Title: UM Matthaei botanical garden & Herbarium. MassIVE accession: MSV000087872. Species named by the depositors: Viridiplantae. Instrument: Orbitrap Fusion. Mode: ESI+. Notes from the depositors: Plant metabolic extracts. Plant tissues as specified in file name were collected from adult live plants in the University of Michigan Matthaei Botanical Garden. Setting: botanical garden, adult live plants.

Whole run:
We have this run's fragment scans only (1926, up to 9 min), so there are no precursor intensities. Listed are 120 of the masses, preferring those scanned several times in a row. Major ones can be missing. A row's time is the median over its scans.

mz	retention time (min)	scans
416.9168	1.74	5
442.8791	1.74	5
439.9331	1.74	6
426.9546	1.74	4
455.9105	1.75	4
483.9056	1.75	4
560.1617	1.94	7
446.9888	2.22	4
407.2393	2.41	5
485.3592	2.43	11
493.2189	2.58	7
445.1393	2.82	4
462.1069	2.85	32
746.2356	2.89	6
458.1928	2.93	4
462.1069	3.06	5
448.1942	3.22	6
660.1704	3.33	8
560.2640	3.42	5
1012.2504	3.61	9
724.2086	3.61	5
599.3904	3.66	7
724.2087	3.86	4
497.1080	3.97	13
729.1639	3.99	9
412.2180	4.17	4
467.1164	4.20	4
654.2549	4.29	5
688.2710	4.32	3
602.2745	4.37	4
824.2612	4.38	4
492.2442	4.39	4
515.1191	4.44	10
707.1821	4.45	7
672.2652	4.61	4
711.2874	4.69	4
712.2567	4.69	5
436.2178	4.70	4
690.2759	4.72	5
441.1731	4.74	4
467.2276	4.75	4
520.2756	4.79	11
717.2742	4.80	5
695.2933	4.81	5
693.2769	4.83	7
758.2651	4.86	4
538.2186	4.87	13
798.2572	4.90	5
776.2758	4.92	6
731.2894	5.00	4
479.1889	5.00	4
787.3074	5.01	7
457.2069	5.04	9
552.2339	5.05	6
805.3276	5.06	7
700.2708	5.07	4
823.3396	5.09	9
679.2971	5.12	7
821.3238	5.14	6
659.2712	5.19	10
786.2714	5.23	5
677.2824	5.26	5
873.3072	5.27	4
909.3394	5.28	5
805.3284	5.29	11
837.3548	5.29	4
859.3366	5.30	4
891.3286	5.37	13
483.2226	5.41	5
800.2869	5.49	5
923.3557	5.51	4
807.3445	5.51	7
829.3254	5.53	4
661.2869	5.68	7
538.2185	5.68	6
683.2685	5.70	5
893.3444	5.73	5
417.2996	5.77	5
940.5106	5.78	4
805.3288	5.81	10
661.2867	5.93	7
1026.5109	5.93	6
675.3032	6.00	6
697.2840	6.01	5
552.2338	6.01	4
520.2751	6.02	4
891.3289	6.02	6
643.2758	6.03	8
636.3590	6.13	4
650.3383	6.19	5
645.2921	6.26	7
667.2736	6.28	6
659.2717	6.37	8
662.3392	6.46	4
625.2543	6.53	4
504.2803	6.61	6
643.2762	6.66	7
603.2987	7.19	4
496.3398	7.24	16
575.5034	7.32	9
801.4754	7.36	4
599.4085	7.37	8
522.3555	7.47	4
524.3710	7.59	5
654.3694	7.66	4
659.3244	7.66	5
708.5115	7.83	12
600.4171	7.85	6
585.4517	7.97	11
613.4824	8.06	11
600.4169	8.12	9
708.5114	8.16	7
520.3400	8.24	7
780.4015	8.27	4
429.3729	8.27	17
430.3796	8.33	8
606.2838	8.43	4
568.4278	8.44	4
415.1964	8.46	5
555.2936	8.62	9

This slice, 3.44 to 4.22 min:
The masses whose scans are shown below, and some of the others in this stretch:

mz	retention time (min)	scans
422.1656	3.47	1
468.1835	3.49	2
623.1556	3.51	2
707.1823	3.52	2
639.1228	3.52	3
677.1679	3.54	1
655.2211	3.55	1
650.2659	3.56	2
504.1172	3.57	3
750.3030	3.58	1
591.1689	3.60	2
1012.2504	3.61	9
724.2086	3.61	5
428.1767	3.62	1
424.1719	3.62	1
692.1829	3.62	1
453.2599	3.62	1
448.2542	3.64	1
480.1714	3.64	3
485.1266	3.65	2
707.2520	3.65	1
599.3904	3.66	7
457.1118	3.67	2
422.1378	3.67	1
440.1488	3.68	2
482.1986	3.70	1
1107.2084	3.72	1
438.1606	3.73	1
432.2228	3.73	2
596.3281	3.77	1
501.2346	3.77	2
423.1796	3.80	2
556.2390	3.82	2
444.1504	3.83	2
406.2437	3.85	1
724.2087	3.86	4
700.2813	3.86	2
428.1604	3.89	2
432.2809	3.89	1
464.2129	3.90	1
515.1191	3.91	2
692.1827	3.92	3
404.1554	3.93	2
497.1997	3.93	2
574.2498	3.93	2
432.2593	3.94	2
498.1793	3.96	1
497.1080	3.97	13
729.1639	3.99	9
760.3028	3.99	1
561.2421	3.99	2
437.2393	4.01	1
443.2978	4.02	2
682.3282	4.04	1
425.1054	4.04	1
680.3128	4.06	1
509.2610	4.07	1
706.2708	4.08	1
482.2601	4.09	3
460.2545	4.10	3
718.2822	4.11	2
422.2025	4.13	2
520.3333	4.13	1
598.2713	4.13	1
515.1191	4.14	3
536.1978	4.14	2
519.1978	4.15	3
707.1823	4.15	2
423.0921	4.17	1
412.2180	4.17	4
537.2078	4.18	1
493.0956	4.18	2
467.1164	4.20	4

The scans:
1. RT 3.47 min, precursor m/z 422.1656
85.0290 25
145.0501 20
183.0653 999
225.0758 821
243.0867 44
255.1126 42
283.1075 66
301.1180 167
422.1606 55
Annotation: Likely formula C17H24O11 ([M+NH4]+, ion C17H28NO11+). Likely class: Organooxygen compounds.
Assigned peaks: 183.0653 = C9H11O4+ | 225.0758 = C11H13O5+ | 243.0867 = C11H15O6+

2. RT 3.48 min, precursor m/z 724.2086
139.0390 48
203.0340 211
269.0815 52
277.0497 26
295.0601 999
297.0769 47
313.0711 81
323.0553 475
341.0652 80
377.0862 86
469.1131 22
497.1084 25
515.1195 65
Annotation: Likely formula C32H34O18 ([M+NH4]+, ion C32H38NO18+).
Ranked candidates for C32H34O18 [M+NH4]+: O=C(OC1CC(O)(C(=O)O)CC(O)C1O)C1=Cc2cc(O)c(O)cc2C(c2ccc(O)c(O)c2)C1C(=O)OC1CC(O)(C(=O)O)CC(O)C1O: 0.22 | O=C(C=Cc1cc(O)c2c(c1)C(C(=O)OC1CC(O)(C(=O)O)CC(O)C1O)C(c1ccc(O)c(O)c1)O2)OC1CC(O)(C(=O)O)CC(O)C1O: 0.06 | O=C(C=Cc1ccc(O)c2c1C(C(=O)OC1CC(O)(C(=O)O)CC(O)C1O)C(c1ccc(O)c(O)c1)O2)OC1CC(O)(C(=O)O)CC(O)C1O: 0.04 | O=C(C=Cc1cc(O)c2c(c1)C(c1ccc(O)c(O)c1)C(C(=O)OC1CC(O)(C(=O)O)CC(O)C1O)O2)OC1CC(O)(C(=O)O)CC(O)C1O: 0.04 | none of these: 0.64
Assigned peaks: 139.0390 = C7H7O3+ | 203.0340 = C11H7O4+ | 269.0815 = C16H13O4+ | 295.0601 = C17H11O5+ | 297.0769 = C17H13O5+ | 313.0711 = C17H13O6+ | 323.0553 = C18H11O6+ | 341.0652 = C18H13O7+ | 377.0862 = C18H17O9+ | 515.1195 = C25H23O12+

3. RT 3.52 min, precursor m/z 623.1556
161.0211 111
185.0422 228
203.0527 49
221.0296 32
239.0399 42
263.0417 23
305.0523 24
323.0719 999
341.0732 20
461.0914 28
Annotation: Ion formula C26H32NaO16+; adduct and structure open.

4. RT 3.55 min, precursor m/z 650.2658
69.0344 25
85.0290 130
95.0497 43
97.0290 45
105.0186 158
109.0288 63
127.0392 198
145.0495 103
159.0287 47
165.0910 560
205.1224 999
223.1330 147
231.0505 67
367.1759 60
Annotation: Likely formula C28H40O16 ([M+NH4]+, ion C28H44NO16+).
Assigned peaks: 85.0290 = C4H5O2+ | 95.0497 = C6H7O+ | 97.0290 = C5H5O2+ | 105.0186 = C3H5O4+ | 109.0288 = C6H5O2+ | 127.0392 = C6H7O3+ | 145.0495 = C6H9O4+ | 159.0287 = C6H7O5+ | 165.0910 = C10H13O2+ | 205.1224 = C13H17O2+ | 223.1330 = C13H19O3+ | 231.0505 = C9H11O7+ | 367.1759 = C19H27O7+

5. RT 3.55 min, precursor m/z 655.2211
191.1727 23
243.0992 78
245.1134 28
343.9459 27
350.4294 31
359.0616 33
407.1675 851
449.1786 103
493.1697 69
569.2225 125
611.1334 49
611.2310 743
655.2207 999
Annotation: Comes out with scan 4, and the two masses fit one molecule, C28H40O16, as [M+NH4]+ there and [M+Na]+ here. That would make the ion C28H40NaO16+.
Assigned peaks: 243.0992 = C13H16NaO3+ | 407.1675 = C19H28NaO8+ | 449.1786 = C21H30NaO9+ | 493.1697 = C22H30NaO11+ | 569.2225 = C25H38NaO13+ loss of C3H2O3 | 611.2310 = C27H40NaO14+ loss of CO2 | 655.2207 = precursor

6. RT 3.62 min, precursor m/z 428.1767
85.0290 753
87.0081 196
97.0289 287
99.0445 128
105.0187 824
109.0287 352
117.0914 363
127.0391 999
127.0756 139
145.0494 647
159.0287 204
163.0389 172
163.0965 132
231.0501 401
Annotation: Likely formula C16H26O12 ([M+NH4]+, ion C16H30NO12+).
Assigned peaks: 85.0290 = C4H5O2+ | 87.0081 = C3H3O3+ | 97.0289 = C5H5O2+ | 99.0445 = C5H7O2+ | 105.0187 = C3H5O4+ | 109.0287 = C6H5O2+ | 117.0914 = C6H13O2+ | 127.0391 = C6H7O3+ | 127.0756 = C7H11O2+ | 145.0494 = C6H9O4+ | 159.0287 = C6H7O5+ | 163.0389 = C9H7O3+ | 163.0965 = C7H15O4+ | 231.0501 = C9H11O7+

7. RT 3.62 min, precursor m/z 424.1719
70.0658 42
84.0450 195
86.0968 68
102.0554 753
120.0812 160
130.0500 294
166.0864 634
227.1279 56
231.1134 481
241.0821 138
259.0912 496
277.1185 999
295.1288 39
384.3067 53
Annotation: Likely formula C19H25N3O8 ([M+H]+, ion C19H26N3O8+).
Ranked candidates for C19H25N3O8 [M+H]+: Glu-Glu-Phe, NC(CCC(=O)O)C(=O)NC(CCC(=O)O)C(=O)NC(Cc1ccccc1)C(=O)O: 0.23 | Glu-Phe-Glu, NC(CCC(=O)O)C(=O)NC(Cc1ccccc1)C(=O)NC(CCC(=O)O)C(=O)O: 0.06 | none of these: 0.71
Assigned peaks: 70.0658 = C4H8N+ | 84.0450 = C4H6NO+ | 86.0968 = C5H12N+ | 102.0554 = C4H8NO2+ | 120.0812 = C8H10N+ | 130.0500 = C5H8NO3+ | 166.0864 = C9H12NO2+ | 227.1279 = C12H19O4+ | 231.1134 = C13H15N2O2+ | 241.0821 = C10H13N2O5+ | 277.1185 = C14H17N2O4+

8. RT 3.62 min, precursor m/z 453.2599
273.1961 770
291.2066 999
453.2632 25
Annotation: Likely formula C23H36N2O7 ([M+H]+, ion C23H37N2O7+). Likely class: Fatty Acyls.
Ranked candidates for C23H36N2O7 [M+H]+: CC(CCCCCC(=O)N1CCCC1c1cccnc1)OC1OC(CO)C(O)C(O)C1O (in silico): 0.15 | CCCCCC(CC(=O)N1CCCC1c1cccnc1)OC1OC(CO)C(O)C(O)C1O (in silico): 0.05 | none of these: 0.80
Assigned peaks: 273.1961 = C17H25N2O+ | 291.2066 = C17H27N2O2+ | 453.2632 = precursor

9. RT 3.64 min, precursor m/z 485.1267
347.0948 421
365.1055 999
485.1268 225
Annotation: Ion formula C19H26NaO13+; adduct and structure open.
Assigned peaks: 347.0948 = C12H20NaO10+ | 365.1055 = C12H22NaO11+ | 485.1268 = precursor

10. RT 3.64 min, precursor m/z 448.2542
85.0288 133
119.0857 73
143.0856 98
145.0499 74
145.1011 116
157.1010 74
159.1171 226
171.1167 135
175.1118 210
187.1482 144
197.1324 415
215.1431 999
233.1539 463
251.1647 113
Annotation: Ion formula C21H38NO9+; adduct and structure open. Likely class: Prenol lipids.
Assigned peaks: 85.0288 = C4H5O2+ | 119.0857 = C9H11+ | 143.0856 = C11H11+ | 145.0499 = C6H9O4+ | 145.1011 = C11H13+ | 157.1010 = C12H13+ | 159.1171 = C12H15+ | 171.1167 = C13H15+ | 175.1118 = C12H15O+ | 187.1482 = C14H19+ | 197.1324 = C15H17+ | 215.1431 = C15H19O+ | 233.1539 = C15H21O2+ | 251.1647 = C15H23O3+

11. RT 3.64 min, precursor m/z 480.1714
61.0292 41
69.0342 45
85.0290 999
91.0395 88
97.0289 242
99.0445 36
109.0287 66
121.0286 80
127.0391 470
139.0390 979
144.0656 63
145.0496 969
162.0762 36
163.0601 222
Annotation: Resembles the [M+NH4]+ spectrum of Orcinol gentiobioside (Cc1cc(O)cc(OC2OC(COC3OC(CO)C(O)C(O)C3O)C(O)C(O)C2O)c1, m/z 466.1919); the precursor differs by +O -H2. 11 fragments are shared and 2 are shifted. Formula C19H26O13, [M+NH4]+. Reads as CH2 oxidized to a carbonyl. Treat the relationship as a lead only.
Assigned peaks: 61.0292 = C2H5O2+ | 69.0342 = C4H5O+ | 85.0290 = C4H5O2+ | 97.0289 = C5H5O2+ | 109.0287 = C6H5O2+ | 121.0286 = C7H5O2+ | 127.0391 = C6H7O3+ | 139.0390 = C7H7O3+ | 145.0496 = C6H9O4+ | 163.0601 = C6H11O5+

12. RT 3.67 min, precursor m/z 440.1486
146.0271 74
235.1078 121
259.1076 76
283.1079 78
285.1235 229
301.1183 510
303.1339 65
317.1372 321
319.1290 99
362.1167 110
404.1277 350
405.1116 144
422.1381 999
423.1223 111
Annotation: Likely formula C19H25N3O7S ([M+H]+, ion C19H26N3O7S+).
Assigned peaks: 146.0271 = C5H8NO2S+ | 235.1078 = C12H15N2O3+ | 259.1076 = C14H15N2O3+ | 283.1079 = C16H15N2O3+ | 285.1235 = C16H17N2O3+ | 301.1183 = C16H17N2O4+ | 303.1339 = C16H19N2O4+ | 317.1372 = C16H19N3O4+• | 319.1290 = C16H19N2O5+ | 362.1167 = C17H20N3O4S+ loss of C2H6O3 | 404.1277 = C19H22N3O5S+ loss of 2 H2O | 405.1116 = C19H21N2O6S+ loss of H2O + NH3 | 422.1381 = C19H24N3O6S+ loss of H2O | 423.1223 = C19H23N2O7S+ loss of NH3

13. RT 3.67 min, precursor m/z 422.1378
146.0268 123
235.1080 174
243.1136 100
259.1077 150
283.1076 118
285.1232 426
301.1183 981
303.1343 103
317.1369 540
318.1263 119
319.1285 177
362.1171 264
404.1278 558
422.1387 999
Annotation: Elutes with scan 12, and together they fit one molecule, C19H25N3O7S, as [M+H]+ there and [M+H-H2O]+ here. That would make the ion C19H24N3O6S+.
Assigned peaks: 146.0268 = C5H8NO2S+ | 235.1080 = C12H15N2O3+ | 243.1136 = C14H15N2O2+ | 259.1077 = C14H15N2O3+ | 283.1076 = C16H15N2O3+ | 285.1232 = C16H17N2O3+ | 301.1183 = C16H17N2O4+ | 303.1343 = C16H19N2O4+ | 317.1369 = C16H19N3O4+• | 319.1285 = C16H19N2O5+ | 362.1171 = C17H20N3O4S+ loss of C2H4O2 | 404.1278 = C19H22N3O5S+ loss of H2O | 422.1387 = precursor

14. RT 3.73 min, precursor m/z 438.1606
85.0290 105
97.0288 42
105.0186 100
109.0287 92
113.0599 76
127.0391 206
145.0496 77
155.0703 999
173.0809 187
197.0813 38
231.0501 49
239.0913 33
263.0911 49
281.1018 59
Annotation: Ion formula C17H28NO12+; adduct and structure open.
Assigned peaks: 85.0290 = C4H5O2+ | 97.0288 = C5H5O2+ | 105.0186 = C3H5O4+ | 109.0287 = C6H5O2+ | 113.0599 = C6H9O2+ | 127.0391 = C6H7O3+ | 145.0496 = C6H9O4+ | 155.0703 = C8H11O3+ | 173.0809 = C8H13O4+ | 231.0501 = C9H11O7+ | 263.0911 = C14H15O5+ | 281.1018 = C14H17O6+

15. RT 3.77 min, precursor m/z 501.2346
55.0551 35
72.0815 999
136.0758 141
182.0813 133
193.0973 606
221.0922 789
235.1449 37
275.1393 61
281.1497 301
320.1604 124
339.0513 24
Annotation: Likely formula C25H32N4O7 ([M+H]+, ion C25H33N4O7+).
Ranked candidates for C25H32N4O7 [M+H]+: CC(C)C(NC(=O)C(Cc1ccc(O)cc1)NC(=O)CN)C(=O)NC(Cc1ccc(O)cc1)C(=O)O (in silico): 0.22 | none of these: 0.78
Assigned peaks: 72.0815 = C4H10N+ | 136.0758 = C8H10NO+ | 182.0813 = C9H12NO3+ | 193.0973 = C10H13N2O2+ | 221.0922 = C11H13N2O3+ | 275.1393 = C15H19N2O3+ | 281.1497 = C14H21N2O4+ | 320.1604 = C16H22N3O4+

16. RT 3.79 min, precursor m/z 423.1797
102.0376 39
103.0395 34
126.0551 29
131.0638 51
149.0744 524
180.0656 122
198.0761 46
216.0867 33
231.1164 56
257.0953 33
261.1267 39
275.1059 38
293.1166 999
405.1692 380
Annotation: Likely formula C17H30N2O8S ([M+H]+, ion C17H31N2O8S+).
Ranked candidates for C17H30N2O8S [M+H]+: CC(C)(CO)C(O)C(=O)NCCC(=O)NCCSC(=O)CC(O)CCC(=O)O: 0.11 | CC(O)(CC(=O)O)CC(=O)SCCNC(=O)CCNC(=O)C(O)C(C)(C)CO (in silico): 0.05 | none of these: 0.84
Assigned peaks: 131.0638 = C5H11N2S+ | 149.0744 = C5H13N2OS+ | 180.0656 = C9H10NO3+ | 198.0761 = C9H12NO4+ | 231.1164 = C10H19N2O2S+ | 293.1166 = C11H21N2O5S+ | 405.1692 = C17H29N2O7S+ loss of H2O

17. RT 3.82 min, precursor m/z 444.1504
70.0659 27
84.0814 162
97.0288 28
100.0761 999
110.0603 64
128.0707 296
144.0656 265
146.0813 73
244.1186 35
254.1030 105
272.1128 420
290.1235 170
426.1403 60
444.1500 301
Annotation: Tentative composition C19H26NO11+.
Assigned peaks: 84.0814 = C5H10N+ | 100.0761 = C5H10NO+ | 110.0603 = C6H8NO+ | 128.0707 = C6H10NO2+ | 144.0656 = C6H10NO3+ | 146.0813 = C6H12NO3+ | 254.1030 = C12H16NO5+ | 272.1128 = C12H18NO6+ | 290.1235 = C12H20NO7+ | 426.1403 = C19H24NO10+ loss of H2O | 444.1500 = precursor

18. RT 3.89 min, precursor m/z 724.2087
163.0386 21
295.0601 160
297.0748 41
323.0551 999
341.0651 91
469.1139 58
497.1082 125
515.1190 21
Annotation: Likely formula C32H34O18 ([M+NH4]+, ion C32H38NO18+).
Ranked candidates for C32H34O18 [M+NH4]+: O=C(OC1CC(O)(C(=O)O)CC(O)C1O)C1=Cc2cc(O)c(O)cc2C(c2ccc(O)c(O)c2)C1C(=O)OC1CC(O)(C(=O)O)CC(O)C1O: 0.23 | O=C(C=Cc1ccc(O)c2c1C(C(=O)OC1CC(O)(C(=O)O)CC(O)C1O)C(c1ccc(O)c(O)c1)O2)OC1CC(O)(C(=O)O)CC(O)C1O: 0.13 | O=C(C=Cc1cc(O)c2c(c1)C(C(=O)OC1CC(O)(C(=O)O)CC(O)C1O)C(c1ccc(O)c(O)c1)O2)OC1CC(O)(C(=O)O)CC(O)C1O: 0.12 | O=C(C=Cc1cc(O)c(O)cc1-c1cc(O)c(O)cc1C=CC(=O)OC1CC(O)(C(=O)O)CC(O)C1O)OC1CC(O)(C(=O)O)CC(O)C1O: 0.06 | none of these: 0.46
Assigned peaks: 295.0601 = C17H11O5+ | 323.0551 = C18H11O6+ | 341.0651 = C18H13O7+ | 469.1139 = C24H21O10+ | 497.1082 = C25H21O11+

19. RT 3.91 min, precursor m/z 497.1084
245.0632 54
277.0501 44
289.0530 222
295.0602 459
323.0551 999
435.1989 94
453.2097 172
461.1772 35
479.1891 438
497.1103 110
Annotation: Ion formula C25H21O11+; adduct and structure open.
Assigned peaks: 277.0501 = C17H9O4+ | 295.0602 = C17H11O5+ | 323.0551 = C18H11O6+ | 497.1103 = precursor

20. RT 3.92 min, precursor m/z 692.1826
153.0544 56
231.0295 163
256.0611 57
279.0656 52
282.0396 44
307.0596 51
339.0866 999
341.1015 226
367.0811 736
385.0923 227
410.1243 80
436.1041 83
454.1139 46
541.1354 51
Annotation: Precursor ion composition C31H34NO17+; no structure assigned.
Assigned peaks: 153.0544 = C8H9O3+ | 231.0295 = C12H7O5+ | 256.0611 = C14H10NO4+ | 279.0656 = C17H11O4+ | 282.0396 = C15H8NO5+ | 307.0596 = C18H11O5+ | 339.0866 = C19H15O6+ | 341.1015 = C19H17O6+ | 367.0811 = C20H15O7+ | 385.0923 = C20H17O8+ | 410.1243 = C22H20NO7+ | 436.1041 = C23H18NO8+ | 454.1139 = C23H20NO9+ | 541.1354 = C27H25O12+

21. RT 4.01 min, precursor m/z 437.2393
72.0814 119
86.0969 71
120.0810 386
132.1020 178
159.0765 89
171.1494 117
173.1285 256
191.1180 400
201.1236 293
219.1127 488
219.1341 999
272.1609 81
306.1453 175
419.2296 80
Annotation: Likely formula C21H32N4O6 ([M+H]+, ion C21H33N4O6+). Likely class: Polypeptides.
Assigned peaks: 72.0814 = C4H10N+ | 86.0969 = C5H12N+ | 120.0810 = C8H10N+ | 132.1020 = C6H14NO2+ | 159.0765 = C6H11N2O3+ | 171.1494 = C9H19N2O+ | 173.1285 = C8H17N2O2+ | 191.1180 = C11H15N2O+ | 201.1236 = C9H17N2O3+ | 219.1127 = C12H15N2O2+ | 219.1341 = C9H19N2O4+ | 272.1609 = C12H22N3O4+ | 306.1453 = C15H20N3O4+ | 419.2296 = C21H31N4O5+ loss of H2O

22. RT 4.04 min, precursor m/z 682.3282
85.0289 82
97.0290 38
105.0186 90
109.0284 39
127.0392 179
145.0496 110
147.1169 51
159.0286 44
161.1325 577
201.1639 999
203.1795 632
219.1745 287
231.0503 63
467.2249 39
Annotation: Likely formula C30H48O16 ([M+NH4]+, ion C30H52NO16+).
Assigned peaks: 85.0289 = C4H5O2+ | 105.0186 = C3H5O4+ | 127.0392 = C6H7O3+ | 145.0496 = C6H9O4+ | 147.1169 = C11H15+ | 159.0286 = C6H7O5+ | 161.1325 = C12H17+ | 201.1639 = C15H21+ | 203.1795 = C15H23+ | 219.1745 = C15H23O+ | 231.0503 = C9H11O7+

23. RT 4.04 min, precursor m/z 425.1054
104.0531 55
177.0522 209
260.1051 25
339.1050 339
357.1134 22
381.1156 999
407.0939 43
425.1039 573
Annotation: Likely formula C17H22O11 ([M+Na]+, ion C17H22NaO11+).
Ranked candidates for C17H22O11 [M+Na]+: O=C(O)CC(=O)OCC1OC(Oc2ccc(CCO)cc2O)C(O)C(O)C1O (in silico): 0.11 | O=C(O)CC(=O)OCC1OC(Oc2cc(CCO)ccc2O)C(O)C(O)C1O (in silico): 0.03 | none of these: 0.86
Assigned peaks: 177.0522 = C8H10NaO3+ | 339.1050 = C14H20NaO8+ loss of C3H2O3 | 381.1156 = C16H22NaO9+ loss of CO2 | 425.1039 = precursor

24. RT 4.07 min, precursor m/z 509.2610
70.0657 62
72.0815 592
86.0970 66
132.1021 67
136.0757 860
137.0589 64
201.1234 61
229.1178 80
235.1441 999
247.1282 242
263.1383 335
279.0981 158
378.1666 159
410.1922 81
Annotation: Likely formula C24H36N4O8 ([M+H]+, ion C24H37N4O8+). Likely class: Polypeptides.
Ranked candidates for C24H36N4O8 [M+H]+: CC(C)CC(NC(=O)C(CC(=O)O)NC(=O)C(Cc1ccc(O)cc1)NC(=O)C(N)C(C)C)C(=O)O (in silico): 0.13 | CCC(C)C(NC(=O)C(CC(=O)O)NC(=O)C(Cc1ccc(O)cc1)NC(=O)C(N)C(C)C)C(=O)O (in silico): 0.03 | none of these: 0.84
Assigned peaks: 70.0657 = C4H8N+ | 72.0815 = C4H10N+ | 86.0970 = C5H12N+ | 132.1021 = C6H14NO2+ | 136.0757 = C8H10NO+ | 201.1234 = C9H17N2O3+ | 229.1178 = C10H17N2O4+ | 235.1441 = C13H19N2O2+ | 247.1282 = C10H19N2O5+ | 279.0981 = C13H15N2O5+ | 378.1666 = C18H24N3O6+ | 410.1922 = C19H28N3O7+ loss of C5H9NO

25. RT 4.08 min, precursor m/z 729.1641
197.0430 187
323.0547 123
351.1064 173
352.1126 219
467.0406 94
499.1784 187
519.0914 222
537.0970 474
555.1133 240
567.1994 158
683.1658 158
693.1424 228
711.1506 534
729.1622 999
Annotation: Likely formula C32H34O18 ([M+Na]+, ion C32H34NaO18+).

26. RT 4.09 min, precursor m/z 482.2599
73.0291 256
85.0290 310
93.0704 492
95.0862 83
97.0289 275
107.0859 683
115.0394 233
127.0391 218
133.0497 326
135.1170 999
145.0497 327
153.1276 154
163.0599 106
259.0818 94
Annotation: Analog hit: [(1S,5R)-6,6-Dimethylbicyclo[3.1.1]hept-2-en-2-yl]methyl 6-O-alpha-L-arabinopyranosyl-beta-D-glucopyranoside | CC1(C)C2CC=C(COC3OC(COC4OCC(O)C(O)C4O)C(O)C(O)C3O)C1C2 | [M+NH4]+ | delta +18.0106 | +H2O. 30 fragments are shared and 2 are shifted. That gives C21H40NO11+. The formula is firmer than the structure.
Assigned peaks: 73.0291 = C3H5O2+ | 85.0290 = C4H5O2+ | 93.0704 = C7H9+ | 97.0289 = C5H5O2+ | 107.0859 = C8H11+ | 115.0394 = C5H7O3+ | 127.0391 = C6H7O3+ | 133.0497 = C5H9O4+ | 135.1170 = C10H15+ | 145.0497 = C6H9O4+ | 153.1276 = C10H17O+ | 163.0599 = C6H11O5+ | 259.0818 = C11H15O7+

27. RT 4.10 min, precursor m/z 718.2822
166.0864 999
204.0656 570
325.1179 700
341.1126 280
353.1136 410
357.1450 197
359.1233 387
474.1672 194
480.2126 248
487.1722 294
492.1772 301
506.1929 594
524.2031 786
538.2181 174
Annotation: Tentative composition C34H44N3O14+. Another ion of the same compound would help confirm this.
Assigned peaks: 166.0864 = C9H12NO2+ | 204.0656 = C11H10NO3+ | 325.1179 = C18H17N2O4+ | 341.1126 = C18H17N2O5+ | 353.1136 = C19H17N2O5+ | 357.1450 = C19H21N2O5+ | 359.1233 = C18H19N2O6+ | 474.1672 = C28H26O7+• | 480.2126 = C26H30N3O6+ | 487.1722 = C24H27N2O9+ | 492.1772 = C26H26N3O7+ | 506.1929 = C27H28N3O7+ | 524.2031 = C27H30N3O8+ | 538.2181 = C28H32N3O8+

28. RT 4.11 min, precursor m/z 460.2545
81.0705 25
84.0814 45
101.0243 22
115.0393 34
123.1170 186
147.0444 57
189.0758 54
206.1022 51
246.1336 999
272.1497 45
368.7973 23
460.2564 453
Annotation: Tentative composition C22H38NO9+. A better scan would help confirm this.
Assigned peaks: 84.0814 = C5H10N+ | 123.1170 = C9H15+ | 147.0444 = C9H7O2+ | 189.0758 = C8H13O5+ | 206.1022 = C8H16NO5+ | 246.1336 = C11H20NO5+ | 272.1497 = C13H22NO5+ | 460.2564 = precursor

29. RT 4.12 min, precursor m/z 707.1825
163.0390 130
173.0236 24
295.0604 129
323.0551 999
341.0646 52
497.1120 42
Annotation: Likely formula C32H34O18 ([M+H]+, ion C32H35O18+).
Ranked candidates for C32H34O18 [M+H]+: O=C(C=Cc1ccc(O)c2c1C(C(=O)OC1CC(O)(C(=O)O)CC(O)C1O)C(c1ccc(O)c(O)c1)O2)OC1CC(O)(C(=O)O)CC(O)C1O: 0.08 | O=C(C=Cc1cc(O)c2c(c1)C(c1ccc(O)c(O)c1)C(C(=O)OC1CC(O)(C(=O)O)CC(O)C1O)O2)OC1CC(O)(C(=O)O)CC(O)C1O: 0.05 | O=C(C=Cc1cc(O)c2c(c1)C(C(=O)OC1CC(O)(C(=O)O)CC(O)C1O)C(c1ccc(O)c(O)c1)O2)OC1CC(O)(C(=O)O)CC(O)C1O: 0.04 | none of these: 0.83
Assigned peaks: 163.0390 = C9H7O3+ | 295.0604 = C17H11O5+ | 323.0551 = C18H11O6+

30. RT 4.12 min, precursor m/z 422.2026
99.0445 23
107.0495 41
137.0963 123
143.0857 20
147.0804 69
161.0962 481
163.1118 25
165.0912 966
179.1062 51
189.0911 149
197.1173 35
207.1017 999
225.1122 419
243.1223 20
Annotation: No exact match. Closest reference: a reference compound, CC1=C(COC2OC(CO)C(O)C(O)C2O)C(C(CO)C(=O)O)CC1 ([M+NH4]+ 380.1915), shifted by +42.0106 (+C2H2O). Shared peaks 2, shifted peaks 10. Ion C18H32NO10+, neutral C18H28O10. The scaffold is a hypothesis.
Assigned peaks: 137.0963 = C9H13O+ | 147.0804 = C10H11O+ | 161.0962 = C11H13O+ | 163.1118 = C11H15O+ | 165.0912 = C10H13O2+ | 179.1062 = C11H15O2+ | 189.0911 = C12H13O2+ | 207.1017 = C12H15O3+ | 225.1122 = C12H17O4+

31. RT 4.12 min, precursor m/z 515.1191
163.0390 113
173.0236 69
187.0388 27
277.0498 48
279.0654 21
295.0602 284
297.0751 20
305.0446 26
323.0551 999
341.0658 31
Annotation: Likely formula C25H22O12 ([M+H]+, ion C25H23O12+).
Assigned peaks: 163.0390 = C9H7O3+ | 277.0498 = C17H9O4+ | 295.0602 = C17H11O5+ | 323.0551 = C18H11O6+

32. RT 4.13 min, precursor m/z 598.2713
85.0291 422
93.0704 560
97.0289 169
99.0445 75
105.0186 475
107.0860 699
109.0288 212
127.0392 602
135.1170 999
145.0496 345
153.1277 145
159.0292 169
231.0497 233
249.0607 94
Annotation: Likely formula C25H40O15 ([M+NH4]+, ion C25H44NO15+).
Assigned peaks: 85.0291 = C4H5O2+ | 93.0704 = C7H9+ | 97.0289 = C5H5O2+ | 99.0445 = C5H7O2+ | 105.0186 = C3H5O4+ | 107.0860 = C8H11+ | 109.0288 = C6H5O2+ | 127.0392 = C6H7O3+ | 135.1170 = C10H15+ | 145.0496 = C6H9O4+ | 153.1277 = C10H17O+ | 159.0292 = C6H7O5+ | 231.0497 = C9H11O7+ | 249.0607 = C9H13O8+

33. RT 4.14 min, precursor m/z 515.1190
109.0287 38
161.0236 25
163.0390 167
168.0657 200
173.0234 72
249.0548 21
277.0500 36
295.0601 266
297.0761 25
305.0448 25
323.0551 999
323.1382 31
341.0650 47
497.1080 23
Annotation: Likely formula C25H22O12 ([M+H]+, ion C25H23O12+).
Assigned peaks: 163.0390 = C9H7O3+ | 295.0601 = C17H11O5+ | 323.0551 = C18H11O6+ | 341.0650 = C18H13O7+

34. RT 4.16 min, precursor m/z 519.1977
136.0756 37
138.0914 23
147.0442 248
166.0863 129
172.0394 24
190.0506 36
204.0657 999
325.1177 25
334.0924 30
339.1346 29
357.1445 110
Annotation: Tentative composition C25H31N2O10+. Another ion of the same compound would help confirm this.
Assigned peaks: 147.0442 = C9H7O2+ | 166.0863 = C9H12NO2+ | 204.0657 = C11H10NO3+ | 357.1445 = C19H21N2O5+

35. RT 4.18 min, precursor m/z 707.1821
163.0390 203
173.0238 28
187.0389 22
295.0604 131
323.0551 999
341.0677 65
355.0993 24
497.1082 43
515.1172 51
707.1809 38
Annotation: Likely formula C32H34O18 ([M+H]+, ion C32H35O18+).
Ranked candidates for C32H34O18 [M+H]+: O=C(C=Cc1ccc(O)c2c1C(C(=O)OC1CC(O)(C(=O)O)CC(O)C1O)C(c1ccc(O)c(O)c1)O2)OC1CC(O)(C(=O)O)CC(O)C1O: 0.08 | O=C(C=Cc1cc(O)c2c(c1)C(c1ccc(O)c(O)c1)C(C(=O)OC1CC(O)(C(=O)O)CC(O)C1O)O2)OC1CC(O)(C(=O)O)CC(O)C1O: 0.05 | O=C(C=Cc1cc(O)c2c(c1)C(C(=O)OC1CC(O)(C(=O)O)CC(O)C1O)C(c1ccc(O)c(O)c1)O2)OC1CC(O)(C(=O)O)CC(O)C1O: 0.04 | none of these: 0.83
Assigned peaks: 163.0390 = C9H7O3+ | 295.0604 = C17H11O5+ | 323.0551 = C18H11O6+ | 497.1082 = C25H21O11+ | 707.1809 = precursor

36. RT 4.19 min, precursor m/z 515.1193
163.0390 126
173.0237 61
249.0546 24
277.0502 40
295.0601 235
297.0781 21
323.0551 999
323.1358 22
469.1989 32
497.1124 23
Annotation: Likely formula C25H22O12 ([M+H]+, ion C25H23O12+).
Assigned peaks: 163.0390 = C9H7O3+ | 277.0502 = C17H9O4+ | 295.0601 = C17H11O5+ | 323.0551 = C18H11O6+

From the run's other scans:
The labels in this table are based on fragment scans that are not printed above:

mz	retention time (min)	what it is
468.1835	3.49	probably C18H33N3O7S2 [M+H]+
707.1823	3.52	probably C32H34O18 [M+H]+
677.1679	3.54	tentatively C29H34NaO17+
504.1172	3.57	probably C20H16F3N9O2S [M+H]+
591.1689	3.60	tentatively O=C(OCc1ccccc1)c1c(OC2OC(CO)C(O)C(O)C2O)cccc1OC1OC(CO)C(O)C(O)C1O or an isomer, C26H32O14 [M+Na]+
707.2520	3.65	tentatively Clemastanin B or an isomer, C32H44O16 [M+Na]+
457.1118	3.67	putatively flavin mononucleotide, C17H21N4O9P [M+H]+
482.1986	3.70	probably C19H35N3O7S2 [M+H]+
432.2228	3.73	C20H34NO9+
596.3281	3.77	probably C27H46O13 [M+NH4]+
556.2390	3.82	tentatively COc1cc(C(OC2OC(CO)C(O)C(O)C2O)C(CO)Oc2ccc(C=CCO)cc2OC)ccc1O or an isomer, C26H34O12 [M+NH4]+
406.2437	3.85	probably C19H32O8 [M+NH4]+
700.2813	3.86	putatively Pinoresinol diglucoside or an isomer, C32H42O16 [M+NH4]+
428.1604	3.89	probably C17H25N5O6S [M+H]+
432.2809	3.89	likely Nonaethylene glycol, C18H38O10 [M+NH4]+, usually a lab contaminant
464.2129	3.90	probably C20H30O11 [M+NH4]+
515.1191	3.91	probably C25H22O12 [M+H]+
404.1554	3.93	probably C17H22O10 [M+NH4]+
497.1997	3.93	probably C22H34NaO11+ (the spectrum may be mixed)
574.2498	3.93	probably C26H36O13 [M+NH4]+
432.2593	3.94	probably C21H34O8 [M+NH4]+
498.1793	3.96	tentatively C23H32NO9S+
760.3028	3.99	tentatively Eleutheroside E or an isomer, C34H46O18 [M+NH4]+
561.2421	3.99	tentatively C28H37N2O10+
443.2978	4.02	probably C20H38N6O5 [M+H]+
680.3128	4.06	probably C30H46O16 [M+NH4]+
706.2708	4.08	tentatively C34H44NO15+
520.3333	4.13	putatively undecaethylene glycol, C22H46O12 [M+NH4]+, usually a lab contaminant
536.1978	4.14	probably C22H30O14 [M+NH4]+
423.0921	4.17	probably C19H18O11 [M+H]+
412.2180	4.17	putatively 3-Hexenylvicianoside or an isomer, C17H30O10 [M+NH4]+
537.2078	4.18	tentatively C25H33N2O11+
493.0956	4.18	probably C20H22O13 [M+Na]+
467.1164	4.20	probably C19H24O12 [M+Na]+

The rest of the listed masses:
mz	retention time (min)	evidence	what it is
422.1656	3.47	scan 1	probably C17H24O11 [M+NH4]+
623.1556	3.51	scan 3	probably C26H32NaO16+
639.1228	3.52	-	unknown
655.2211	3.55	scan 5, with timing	probably [M+Na]+ of the molecule that gives 650.2659 (C28H40O16)
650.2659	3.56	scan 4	probably C28H40O16 [M+NH4]+
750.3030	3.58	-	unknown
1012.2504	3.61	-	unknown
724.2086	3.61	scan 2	probably C32H34O18 [M+NH4]+
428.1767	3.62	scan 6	probably C16H26O12 [M+NH4]+
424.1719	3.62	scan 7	probably C19H25N3O8 [M+H]+
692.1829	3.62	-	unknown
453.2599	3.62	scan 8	probably C23H36N2O7 [M+H]+
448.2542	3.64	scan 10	C21H38NO9+
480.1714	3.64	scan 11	probably C19H26O13 [M+NH4]+
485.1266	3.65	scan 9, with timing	probably [M+Na]+ of the molecule that gives 480.1714 (C19H26O13)
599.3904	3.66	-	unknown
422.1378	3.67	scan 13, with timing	probably [M+H-H2O]+ of the molecule that gives 440.1488 (C19H25N3O7S)
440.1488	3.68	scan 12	probably C19H25N3O7S [M+H]+
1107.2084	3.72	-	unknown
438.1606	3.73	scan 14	C17H28NO12+
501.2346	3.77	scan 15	probably C25H32N4O7 [M+H]+
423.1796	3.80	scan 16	probably C17H30N2O8S [M+H]+
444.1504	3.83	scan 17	tentatively C19H26NO11+
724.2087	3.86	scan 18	probably C32H34O18 [M+NH4]+
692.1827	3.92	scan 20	C31H34NO17+
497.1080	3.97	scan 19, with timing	probably [M+H-H2O]+ of the molecule that gives 515.1191 (C25H22O12)
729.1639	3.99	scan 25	probably C32H34O18 [M+Na]+
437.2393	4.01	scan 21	probably C21H32N4O6 [M+H]+
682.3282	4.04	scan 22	probably C30H48O16 [M+NH4]+
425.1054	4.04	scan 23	probably C17H22O11 [M+Na]+
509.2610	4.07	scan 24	probably C24H36N4O8 [M+H]+
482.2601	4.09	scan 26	C21H40NO11+
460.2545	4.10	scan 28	tentatively C22H38NO9+
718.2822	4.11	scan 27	tentatively C34H44N3O14+
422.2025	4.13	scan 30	probably C18H28O10 [M+NH4]+
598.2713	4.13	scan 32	probably C25H40O15 [M+NH4]+
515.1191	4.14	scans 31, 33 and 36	probably C25H22O12 [M+H]+
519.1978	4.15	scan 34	tentatively C25H31N2O10+
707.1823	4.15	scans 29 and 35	probably C32H34O18 [M+H]+

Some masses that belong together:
- At 3.56 min, 2 masses probably come from one molecule, C28H40O16: 650.2659 [M+NH4]+ and 655.2211 [M+Na]+.
- At 3.64 min, 2 masses probably come from one molecule, C19H26O13: 480.1714 [M+NH4]+ and 485.1266 [M+Na]+.
- At 3.68 min, 2 masses probably come from one molecule, C19H25N3O7S: 440.1488 [M+H]+ and 422.1378 [M+H-H2O]+.
- At 3.91 min, 2 masses probably come from one molecule, C25H22O12: 515.1191 [M+H]+ and 497.1080 [M+H-H2O]+.